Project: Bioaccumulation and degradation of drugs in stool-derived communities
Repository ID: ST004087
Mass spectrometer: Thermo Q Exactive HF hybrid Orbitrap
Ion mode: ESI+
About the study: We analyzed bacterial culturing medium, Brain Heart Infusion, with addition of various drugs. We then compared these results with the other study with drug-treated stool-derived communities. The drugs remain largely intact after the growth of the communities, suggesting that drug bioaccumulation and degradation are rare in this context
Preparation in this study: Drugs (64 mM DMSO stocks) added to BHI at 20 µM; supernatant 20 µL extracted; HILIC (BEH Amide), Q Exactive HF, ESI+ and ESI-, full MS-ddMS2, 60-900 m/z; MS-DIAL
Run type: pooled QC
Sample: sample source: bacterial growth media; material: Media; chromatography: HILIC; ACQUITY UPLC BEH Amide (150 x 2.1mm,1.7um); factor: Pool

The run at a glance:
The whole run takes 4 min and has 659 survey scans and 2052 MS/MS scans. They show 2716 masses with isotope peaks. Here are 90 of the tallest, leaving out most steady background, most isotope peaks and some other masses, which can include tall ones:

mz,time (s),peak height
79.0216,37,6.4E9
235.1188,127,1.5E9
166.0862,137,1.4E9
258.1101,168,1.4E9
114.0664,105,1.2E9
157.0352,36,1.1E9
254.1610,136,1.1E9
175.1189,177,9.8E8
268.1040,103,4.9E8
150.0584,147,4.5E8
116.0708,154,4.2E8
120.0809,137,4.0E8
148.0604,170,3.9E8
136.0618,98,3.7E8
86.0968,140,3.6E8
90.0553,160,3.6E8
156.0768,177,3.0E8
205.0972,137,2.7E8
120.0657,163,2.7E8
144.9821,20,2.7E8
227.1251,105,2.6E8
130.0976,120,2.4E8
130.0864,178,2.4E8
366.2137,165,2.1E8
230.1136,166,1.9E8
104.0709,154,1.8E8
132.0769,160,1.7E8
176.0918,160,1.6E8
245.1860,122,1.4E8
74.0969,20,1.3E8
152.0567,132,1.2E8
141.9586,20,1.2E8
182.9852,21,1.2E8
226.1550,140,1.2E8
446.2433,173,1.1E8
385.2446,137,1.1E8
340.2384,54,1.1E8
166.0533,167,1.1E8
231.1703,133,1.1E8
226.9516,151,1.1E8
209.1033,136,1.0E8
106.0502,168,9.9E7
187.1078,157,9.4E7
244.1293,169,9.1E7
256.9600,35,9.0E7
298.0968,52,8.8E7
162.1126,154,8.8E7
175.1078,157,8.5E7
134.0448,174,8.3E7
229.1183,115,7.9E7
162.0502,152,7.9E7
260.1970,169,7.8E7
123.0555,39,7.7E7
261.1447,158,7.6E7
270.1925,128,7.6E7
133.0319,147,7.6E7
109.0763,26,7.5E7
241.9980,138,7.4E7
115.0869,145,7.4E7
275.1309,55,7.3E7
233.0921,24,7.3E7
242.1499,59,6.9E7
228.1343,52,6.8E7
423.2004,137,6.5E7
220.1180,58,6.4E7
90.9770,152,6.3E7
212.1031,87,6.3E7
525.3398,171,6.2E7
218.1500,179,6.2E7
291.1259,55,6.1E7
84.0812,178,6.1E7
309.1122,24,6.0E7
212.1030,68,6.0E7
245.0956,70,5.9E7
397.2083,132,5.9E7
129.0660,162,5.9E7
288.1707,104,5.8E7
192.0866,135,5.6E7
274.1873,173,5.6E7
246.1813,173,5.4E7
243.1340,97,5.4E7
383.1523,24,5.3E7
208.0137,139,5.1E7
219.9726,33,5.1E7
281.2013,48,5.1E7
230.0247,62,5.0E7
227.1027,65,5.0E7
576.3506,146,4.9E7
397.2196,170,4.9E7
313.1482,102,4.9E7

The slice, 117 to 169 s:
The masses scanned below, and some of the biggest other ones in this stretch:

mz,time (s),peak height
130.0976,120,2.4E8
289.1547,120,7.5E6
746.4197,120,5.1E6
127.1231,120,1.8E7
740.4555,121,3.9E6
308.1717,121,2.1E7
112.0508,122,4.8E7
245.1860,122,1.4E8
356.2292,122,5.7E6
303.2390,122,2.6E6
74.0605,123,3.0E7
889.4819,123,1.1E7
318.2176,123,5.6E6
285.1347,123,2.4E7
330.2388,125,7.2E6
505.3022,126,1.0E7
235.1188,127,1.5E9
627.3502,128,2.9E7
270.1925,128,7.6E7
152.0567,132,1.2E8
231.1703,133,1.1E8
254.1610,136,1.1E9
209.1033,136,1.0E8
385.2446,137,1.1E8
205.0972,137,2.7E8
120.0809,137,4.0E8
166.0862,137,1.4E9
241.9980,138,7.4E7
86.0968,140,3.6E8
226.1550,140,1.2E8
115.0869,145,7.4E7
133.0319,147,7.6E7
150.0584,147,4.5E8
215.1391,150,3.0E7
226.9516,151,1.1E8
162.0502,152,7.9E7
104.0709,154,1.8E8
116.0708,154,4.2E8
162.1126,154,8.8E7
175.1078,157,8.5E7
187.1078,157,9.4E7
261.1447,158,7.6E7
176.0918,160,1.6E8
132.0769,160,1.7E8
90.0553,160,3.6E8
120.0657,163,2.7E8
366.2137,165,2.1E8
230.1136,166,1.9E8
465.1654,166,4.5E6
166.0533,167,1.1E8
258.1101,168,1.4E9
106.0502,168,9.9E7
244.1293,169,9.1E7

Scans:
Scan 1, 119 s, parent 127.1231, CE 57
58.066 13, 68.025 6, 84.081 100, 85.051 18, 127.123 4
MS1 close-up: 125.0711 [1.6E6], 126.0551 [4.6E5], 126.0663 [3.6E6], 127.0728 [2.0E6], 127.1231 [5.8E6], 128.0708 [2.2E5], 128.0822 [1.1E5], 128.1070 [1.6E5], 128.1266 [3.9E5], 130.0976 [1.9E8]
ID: Likely formula C7H14N2 ([M+H]+, ion C7H15N2+).
Fragment ions:
  127.123 C7H15N2+ (precursor)
  84.081 C5H10N+
  58.066 C3H8N+

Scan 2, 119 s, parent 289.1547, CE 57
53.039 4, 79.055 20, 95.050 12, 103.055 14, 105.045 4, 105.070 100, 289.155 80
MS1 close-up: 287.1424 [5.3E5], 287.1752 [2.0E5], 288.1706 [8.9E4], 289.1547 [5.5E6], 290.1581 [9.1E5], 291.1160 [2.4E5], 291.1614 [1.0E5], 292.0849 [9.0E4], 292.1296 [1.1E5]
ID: Likely formula C16H20N2O3 ([M+H]+, ion C16H21N2O3+).
Fragment ions:
  289.155 C16H21N2O3+ (precursor)
  105.070 C8H9+
  105.045 C6H5N2+
  103.055 C8H7+
  95.050 C6H7O+
  79.055 C6H7+
  53.039 C4H5+

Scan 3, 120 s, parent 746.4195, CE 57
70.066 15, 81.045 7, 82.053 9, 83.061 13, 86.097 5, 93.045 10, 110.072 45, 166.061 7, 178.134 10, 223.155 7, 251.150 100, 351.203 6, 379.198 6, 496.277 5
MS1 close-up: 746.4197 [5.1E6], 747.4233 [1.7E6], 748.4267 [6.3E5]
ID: Likely formula C35H55N9O9 ([M+H]+, ion C35H56N9O9+).
Fragment ions:
  496.277 C23H38N5O7+
  178.134 C10H16N3+
  166.061 C7H8N3O2+
  110.072 C5H8N3+
  93.045 C5H5N2+
  86.097 C5H12N+
  83.061 C4H7N2+
  81.045 C4H5N2+
  70.066 C4H8N+

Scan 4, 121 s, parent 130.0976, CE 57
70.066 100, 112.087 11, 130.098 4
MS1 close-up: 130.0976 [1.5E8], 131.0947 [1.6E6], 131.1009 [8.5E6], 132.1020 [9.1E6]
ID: Likely formula C5H11N3O ([M+H]+, ion C5H12N3O+).
Fragment ions:
  130.098 C5H12N3O+ (precursor)
  112.087 C5H10N3+
  70.066 C4H8N+
Ranked candidates for C5H11N3O [M+H]+:
  4-guanidinobutanal, N=C(N)NCCCC=O (0.30)
  2-hydroxypyrrolidine-1-carboximidamide, N=C(N)N1CCCC1O (0.15)
  other (0.55)

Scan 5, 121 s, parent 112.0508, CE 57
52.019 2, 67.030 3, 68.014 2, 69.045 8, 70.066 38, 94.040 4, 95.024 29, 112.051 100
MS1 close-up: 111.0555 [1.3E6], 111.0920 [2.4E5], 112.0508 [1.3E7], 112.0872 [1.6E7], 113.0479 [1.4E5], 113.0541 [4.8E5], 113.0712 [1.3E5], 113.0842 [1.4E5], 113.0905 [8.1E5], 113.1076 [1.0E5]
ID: Likely Cytosine, N=c1ccnc(O)[nH]1 (C4H5N3O, [M+H]+). Class: Diazines. The spectrum may be mixed.
Fragment ions:
  112.051 C4H6N3O+ (precursor)
  95.024 C4H3N2O+
  94.040 C4H4N3+
  69.045 C3H5N2+
  68.014 C3H2NO+
  67.030 C3H3N2+
  52.019 C3H2N+
Ranked candidates for C4H5N3O [M+H]+:
  Cytosine, N=c1ccnc(O)[nH]1 (0.81)
  other (0.19)

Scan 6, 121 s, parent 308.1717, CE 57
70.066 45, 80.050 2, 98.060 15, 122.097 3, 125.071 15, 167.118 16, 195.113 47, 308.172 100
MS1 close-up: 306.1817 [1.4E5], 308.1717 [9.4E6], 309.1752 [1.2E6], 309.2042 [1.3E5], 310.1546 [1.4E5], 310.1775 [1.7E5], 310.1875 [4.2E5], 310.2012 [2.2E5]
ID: Likely formula C14H21N5O3 ([M+H]+, ion C14H22N5O3+).
Fragment ions:
  308.172 C14H22N5O3+ (precursor)
  195.113 C10H15N2O2+
  167.118 C9H15N2O+
  125.071 C6H9N2O+
  122.097 C8H12N+
  98.060 C5H8NO+
  80.050 C5H6N+
  70.066 C4H8N+

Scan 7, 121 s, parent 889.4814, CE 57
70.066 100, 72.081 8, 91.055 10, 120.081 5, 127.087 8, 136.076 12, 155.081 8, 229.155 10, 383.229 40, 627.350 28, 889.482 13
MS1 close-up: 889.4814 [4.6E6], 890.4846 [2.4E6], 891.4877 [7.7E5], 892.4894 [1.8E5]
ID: Tentatively CCC(C)C(NC(=O)C1CCCN1C(=O)CNC(=O)C1CCCN1C(=O)C(Cc1ccccc1)NC(=O)C1CCCN1C(=O)C(Cc1ccc(O)cc1)NC(=O)C(N)C(C)C)C(=O)O or a related isomer (C46H64N8O10, [M+H]+). Class: Carboxylic acids and derivatives.
Fragment ions:
  889.482 C46H65N8O10+ (precursor)
  229.155 C11H21N2O3+
  155.081 C7H11N2O2+
  136.076 C8H10NO+
  127.087 C6H11N2O+
  120.081 C8H10N+
  91.055 C7H7+
  72.081 C4H10N+
  70.066 C4H8N+
Ranked candidates for C46H64N8O10 [M+H]+:
  CCC(C)C(NC(=O)C1CCCN1C(=O)CNC(=O)C1CCCN1C(=O)C(Cc1ccccc1)NC(=O)C1CCCN1C(=O)C(Cc1ccc(O)cc1)NC(=O)C(N)C(C)C)C(=O)O (0.23)
  CCC(C)C(NC(=O)C1CCCN1C(=O)CNC(=O)C1CCCN1C(=O)C(Cc1ccccc1)NC(=O)C1CCCN1C(=O)C(NC(=O)C(N)Cc1ccc(O)cc1)C(C)C)C(=O)O (in silico) (0.03)
  other (0.74)

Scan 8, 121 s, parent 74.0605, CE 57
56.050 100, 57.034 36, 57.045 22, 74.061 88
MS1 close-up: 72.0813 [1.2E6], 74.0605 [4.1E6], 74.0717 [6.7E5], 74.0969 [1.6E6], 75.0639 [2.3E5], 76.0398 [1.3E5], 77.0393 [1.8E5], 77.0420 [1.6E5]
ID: Ion formula probably C3H8NO+.
Fragment ions:
  74.061 C3H8NO+ (precursor)
  57.034 C3H5O+
  56.050 C3H6N+
Ranked candidates for C3H7NO [M+H]+:
  2-aminoprop-2-en-1-ol, C=C(N)CO (0.09)
  N-Methylacetamide, CNC(C)=O (0.08)
  Propanamide, CCC(N)=O (0.07)
  Aminoacetone, CC(=O)CN (0.06)
  3-aminoprop-2-en-1-ol, NC=CCO (0.06)
  other (0.64)

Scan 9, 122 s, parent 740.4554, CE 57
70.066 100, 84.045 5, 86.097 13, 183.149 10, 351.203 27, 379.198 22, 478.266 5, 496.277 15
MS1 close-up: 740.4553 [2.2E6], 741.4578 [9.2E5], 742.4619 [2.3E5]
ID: Ion formula probably C35H62N7O10+. The call may need more than this one scan.
Fragment ions:
  496.277 C23H38N5O7+
  183.149 C10H19N2O+
  86.097 C5H12N+
  84.045 C4H6NO+
  70.066 C4H8N+

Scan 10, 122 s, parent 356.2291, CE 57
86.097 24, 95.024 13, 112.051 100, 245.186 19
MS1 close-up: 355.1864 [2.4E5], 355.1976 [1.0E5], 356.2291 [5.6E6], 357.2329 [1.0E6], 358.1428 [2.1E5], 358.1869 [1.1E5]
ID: Candidate ion formulas, none certain: C16H30N5O4+ 0.67. The first would be C16H29N5O4 as [M+H]+. If C16H30N5O4+: assigned product ions: 245.186 C12H25N2O3+, 112.051 C4H6N3O+, 95.024 C4H3N2O+, 86.097 C5H12N+.

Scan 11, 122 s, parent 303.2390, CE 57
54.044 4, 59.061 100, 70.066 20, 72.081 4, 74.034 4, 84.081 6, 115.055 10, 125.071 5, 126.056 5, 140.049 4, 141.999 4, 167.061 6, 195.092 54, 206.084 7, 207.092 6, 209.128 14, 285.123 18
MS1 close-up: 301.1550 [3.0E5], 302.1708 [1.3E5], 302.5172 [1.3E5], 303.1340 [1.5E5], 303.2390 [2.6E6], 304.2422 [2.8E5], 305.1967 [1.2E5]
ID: Low-mass fragments fit 84.081 C5H10N+, 70.066 C4H8N+, 59.061 C2H7N2+. Commonly read as 70.066 (proline immonium), though other structures fit.

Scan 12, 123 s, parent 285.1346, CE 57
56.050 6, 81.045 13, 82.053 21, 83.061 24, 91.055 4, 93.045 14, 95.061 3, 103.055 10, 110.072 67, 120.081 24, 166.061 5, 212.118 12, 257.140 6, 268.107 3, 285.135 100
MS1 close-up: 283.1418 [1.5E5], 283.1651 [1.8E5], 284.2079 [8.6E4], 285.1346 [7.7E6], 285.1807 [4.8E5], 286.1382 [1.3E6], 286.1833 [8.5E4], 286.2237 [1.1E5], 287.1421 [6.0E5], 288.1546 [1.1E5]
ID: Tentatively CYCLO(-HIS-PHE), O=C1NC(Cc2cnc[nH]2)C(=O)NC1Cc1ccccc1 or a related isomer (C15H16N4O2, [M+H]+). Class: Carboxylic acids and derivatives.
Fragment ions:
  285.135 C15H17N4O2+ (precursor)
  257.140 C14H17N4O+
  212.118 C13H14N3+
  166.061 C7H8N3O2+
  120.081 C8H10N+
  110.072 C5H8N3+
  103.055 C8H7+
  95.061 C5H7N2+
  93.045 C5H5N2+
  91.055 C7H7+
  83.061 C4H7N2+
  81.045 C4H5N2+
  56.050 C3H6N+

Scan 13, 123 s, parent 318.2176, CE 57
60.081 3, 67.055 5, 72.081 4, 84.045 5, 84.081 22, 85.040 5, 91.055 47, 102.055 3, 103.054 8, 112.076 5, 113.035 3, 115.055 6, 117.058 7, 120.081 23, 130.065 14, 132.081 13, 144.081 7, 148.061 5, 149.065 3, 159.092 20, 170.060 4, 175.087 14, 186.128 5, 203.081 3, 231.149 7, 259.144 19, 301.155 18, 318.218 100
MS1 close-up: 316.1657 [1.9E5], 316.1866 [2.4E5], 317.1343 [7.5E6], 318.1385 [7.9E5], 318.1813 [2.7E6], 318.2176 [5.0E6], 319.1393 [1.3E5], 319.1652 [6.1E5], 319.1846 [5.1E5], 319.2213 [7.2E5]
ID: Mass differences fit C3H9N to 259.144. Candidate ion formulas, none certain: C18H28N3O2+ 0.70. The first would be C18H27N3O2 as [M+H]+. If C18H28N3O2+: fragments: 259.144 C15H19N2O2+, 231.149 C14H19N2O+, 203.081 C11H11N2O2+, 186.128 C13H16N+, 175.087 C10H11N2O+, 170.060 C11H8NO+, 159.092 C10H11N2+, 144.081 C10H10N+, 132.081 C9H10N+, 130.065 C9H8N+, 120.081 C8H10N+, 115.055 C9H7+, 113.035 C4H5N2O2+, 112.076 C6H10NO+, 103.054 C8H7+, 102.055 C4H8NO2+, 91.055 C7H7+, 85.040 C3H5N2O+, 84.081 C5H10N+, 84.045 C4H6NO+, 72.081 C4H10N+, 67.055 C5H7+, 60.081 C3H10N+.

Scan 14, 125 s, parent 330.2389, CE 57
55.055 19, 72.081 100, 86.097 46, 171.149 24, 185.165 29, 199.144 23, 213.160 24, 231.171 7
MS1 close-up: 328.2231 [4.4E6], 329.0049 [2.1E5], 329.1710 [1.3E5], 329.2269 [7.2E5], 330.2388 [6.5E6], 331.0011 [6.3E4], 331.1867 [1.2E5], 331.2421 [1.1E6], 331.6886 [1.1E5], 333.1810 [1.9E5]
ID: Tentatively Val-Val-Ile, CCC(C)C(NC(=O)C(NC(=O)C(N)C(C)C)C(C)C)C(=O)O or a related isomer (C16H31N3O4, [M+H]+). Class: Polypeptides.
Fragment ions:
  231.171 C11H23N2O3+
  213.160 C11H21N2O2+
  199.144 C10H19N2O2+
  185.165 C10H21N2O+
  171.149 C9H19N2O+
  86.097 C5H12N+
  72.081 C4H10N+
  55.055 C4H7+
Ranked candidates for C16H31N3O4 [M+H]+:
  Val-Val-Ile, CCC(C)C(NC(=O)C(NC(=O)C(N)C(C)C)C(C)C)C(=O)O (0.21)
  Val-Ile-Val, CCC(C)C(NC(=O)C(N)C(C)C)C(=O)NC(C(=O)O)C(C)C (0.13)
  other (0.66)

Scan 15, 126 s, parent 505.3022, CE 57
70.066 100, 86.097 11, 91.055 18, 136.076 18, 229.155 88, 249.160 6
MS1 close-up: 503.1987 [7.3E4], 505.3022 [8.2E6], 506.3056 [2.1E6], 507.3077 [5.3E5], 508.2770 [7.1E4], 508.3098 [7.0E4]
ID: Tentatively CCC(C)C(NC(=O)C1CCCN1C(=O)C(NC(=O)C(N)Cc1ccc(O)cc1)C(C)CC)C(=O)O or a related isomer (C26H40N4O6, [M+H]+).
Fragment ions:
  249.160 C14H21N2O2+
  229.155 C11H21N2O3+
  136.076 C8H10NO+
  91.055 C7H7+
  86.097 C5H12N+
  70.066 C4H8N+

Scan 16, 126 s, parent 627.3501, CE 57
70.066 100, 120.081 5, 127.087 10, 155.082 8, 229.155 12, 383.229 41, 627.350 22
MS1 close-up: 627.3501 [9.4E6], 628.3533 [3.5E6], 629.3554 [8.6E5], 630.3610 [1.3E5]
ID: [M+H]+ of C32H46N6O7; probably Isoleucine, L-prolyl-phenylalanyl-prolylglycyl-prolyl-, CCC(C)C(NC(=O)C1CCCN1C(=O)CNC(=O)C1CCCN1C(=O)C(Cc1ccccc1)NC(=O)C1CCCN1)C(=O)O or a near isomer. Class: Polypeptides.
Fragment ions:
  627.350 C32H47N6O7+ (precursor)
  383.229 C18H31N4O5+
  229.155 C11H21N2O3+
  155.082 C7H11N2O2+
  127.087 C6H11N2O+
  120.081 C8H10N+
  70.066 C4H8N+

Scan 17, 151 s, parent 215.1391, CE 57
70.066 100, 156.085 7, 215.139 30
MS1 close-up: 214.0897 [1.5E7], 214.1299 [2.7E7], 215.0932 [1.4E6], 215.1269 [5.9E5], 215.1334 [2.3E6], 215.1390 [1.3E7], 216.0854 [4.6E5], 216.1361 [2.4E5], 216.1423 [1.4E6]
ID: Ion formula C10H19N2O3+; adduct and structure open. Class: Carboxylic acids and derivatives.
Fragment ions:
  215.139 C10H19N2O3+ (precursor)
  70.066 C4H8N+

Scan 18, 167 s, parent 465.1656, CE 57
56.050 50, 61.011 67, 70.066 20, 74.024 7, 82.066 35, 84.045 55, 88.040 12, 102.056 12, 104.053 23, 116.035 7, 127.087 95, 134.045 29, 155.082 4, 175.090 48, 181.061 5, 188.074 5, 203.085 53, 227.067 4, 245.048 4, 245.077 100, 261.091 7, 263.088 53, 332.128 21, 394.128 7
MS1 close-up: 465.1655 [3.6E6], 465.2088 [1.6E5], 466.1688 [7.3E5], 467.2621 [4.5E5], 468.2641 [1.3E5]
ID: Likely formula C17H28N4O9S ([M+H]+, ion C17H29N4O9S+). Class: Polypeptides.
Fragment ions:
  394.128 C14H24N3O8S+
  332.128 C13H22N3O5S+
  263.088 C9H15N2O7+
  261.091 C10H17N2O4S+
  245.077 C9H13N2O6+
  245.048 C10H13O5S+
  227.067 C9H11N2O5+
  188.074 C8H14NO2S+
  181.061 C8H9N2O3+
  175.090 C7H15N2OS+
  155.082 C7H11N2O2+
  134.045 C4H8NO4+
  127.087 C6H11N2O+
  116.035 C4H6NO3+
  104.053 C4H10NS+
  102.056 C4H8NO2+
  88.040 C3H6NO2+
  84.045 C4H6NO+
  82.066 C5H8N+
  74.024 C2H4NO2+
  70.066 C4H8N+
  61.011 C2H5S+
  56.050 C3H6N+
Ranked candidates for C17H28N4O9S [M+H]+:
  CSCCC(NC(=O)C(C)N)C(=O)NC(CCC(=O)O)C(=O)NC(CC(=O)O)C(=O)O (in silico) (0.18)
  other (0.82)

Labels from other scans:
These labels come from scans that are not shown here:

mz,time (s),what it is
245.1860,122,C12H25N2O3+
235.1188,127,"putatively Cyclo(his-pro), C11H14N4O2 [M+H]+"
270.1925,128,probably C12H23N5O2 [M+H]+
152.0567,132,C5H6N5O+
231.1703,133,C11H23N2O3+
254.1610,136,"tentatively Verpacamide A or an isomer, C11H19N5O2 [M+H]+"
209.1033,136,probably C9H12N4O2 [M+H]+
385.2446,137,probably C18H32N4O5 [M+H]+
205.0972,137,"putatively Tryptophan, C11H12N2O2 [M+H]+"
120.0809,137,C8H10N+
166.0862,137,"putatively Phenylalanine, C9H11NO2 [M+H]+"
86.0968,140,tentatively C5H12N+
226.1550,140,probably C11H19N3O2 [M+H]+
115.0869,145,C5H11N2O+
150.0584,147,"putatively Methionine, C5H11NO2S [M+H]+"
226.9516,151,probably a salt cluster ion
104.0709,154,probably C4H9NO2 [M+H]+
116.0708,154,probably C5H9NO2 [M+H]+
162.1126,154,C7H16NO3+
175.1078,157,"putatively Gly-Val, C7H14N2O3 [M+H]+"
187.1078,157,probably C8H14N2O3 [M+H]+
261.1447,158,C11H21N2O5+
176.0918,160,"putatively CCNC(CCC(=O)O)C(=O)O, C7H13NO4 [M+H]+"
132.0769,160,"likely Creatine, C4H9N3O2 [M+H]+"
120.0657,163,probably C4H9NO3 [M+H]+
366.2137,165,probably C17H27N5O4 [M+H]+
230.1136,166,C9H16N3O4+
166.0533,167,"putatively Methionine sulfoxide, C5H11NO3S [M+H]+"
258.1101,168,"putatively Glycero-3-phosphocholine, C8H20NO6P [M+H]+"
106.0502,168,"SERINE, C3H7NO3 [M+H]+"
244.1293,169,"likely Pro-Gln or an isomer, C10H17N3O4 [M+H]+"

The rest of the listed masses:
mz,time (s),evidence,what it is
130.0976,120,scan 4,probably C5H11N3O [M+H]+
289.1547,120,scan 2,probably C16H20N2O3 [M+H]+
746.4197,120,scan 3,probably C35H55N9O9 [M+H]+
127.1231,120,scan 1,probably C7H14N2 [M+H]+
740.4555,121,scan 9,tentatively C35H62N7O10+
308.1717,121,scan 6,probably C14H21N5O3 [M+H]+
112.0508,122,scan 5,"likely Cytosine, C4H5N3O [M+H]+ (the spectrum may be mixed)"
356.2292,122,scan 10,unknown
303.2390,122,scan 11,unknown
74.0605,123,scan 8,tentatively C3H8NO+
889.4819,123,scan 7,"tentatively CCC(C)C(NC(=O)C1CCCN1C(=O)CNC(=O)C1CCCN1C(=O)C(Cc1ccccc1)NC(=O)C1CCCN1C(=O)C(Cc1ccc(O)cc1)NC(=O)C(N)C(C)C)C(=O)O or an isomer, C46H64N8O10 [M+H]+"
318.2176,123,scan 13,unknown
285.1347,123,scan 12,"tentatively CYCLO(-HIS-PHE) or an isomer, C15H16N4O2 [M+H]+"
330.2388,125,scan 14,"tentatively Val-Val-Ile or an isomer, C16H31N3O4 [M+H]+"
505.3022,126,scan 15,"tentatively CCC(C)C(NC(=O)C1CCCN1C(=O)C(NC(=O)C(N)Cc1ccc(O)cc1)C(C)CC)C(=O)O or an isomer, C26H40N4O6 [M+H]+"
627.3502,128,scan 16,"likely Isoleucine, L-prolyl-phenylalanyl-prolylglycyl-prolyl- or an isomer, C32H46N6O7 [M+H]+"
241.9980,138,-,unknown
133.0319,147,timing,probably [M+H-NH3]+ of the molecule that gives 150.0584 (putatively Methionine)
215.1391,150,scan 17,C10H19N2O3+
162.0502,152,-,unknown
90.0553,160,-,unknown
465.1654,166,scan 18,probably C17H28N4O9S [M+H]+

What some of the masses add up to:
- At 147 s, 2 masses probably come from one molecule, putatively Methionine (C5H11NO2S): 150.0584 [M+H]+ and 133.0319 [M+H-NH3]+.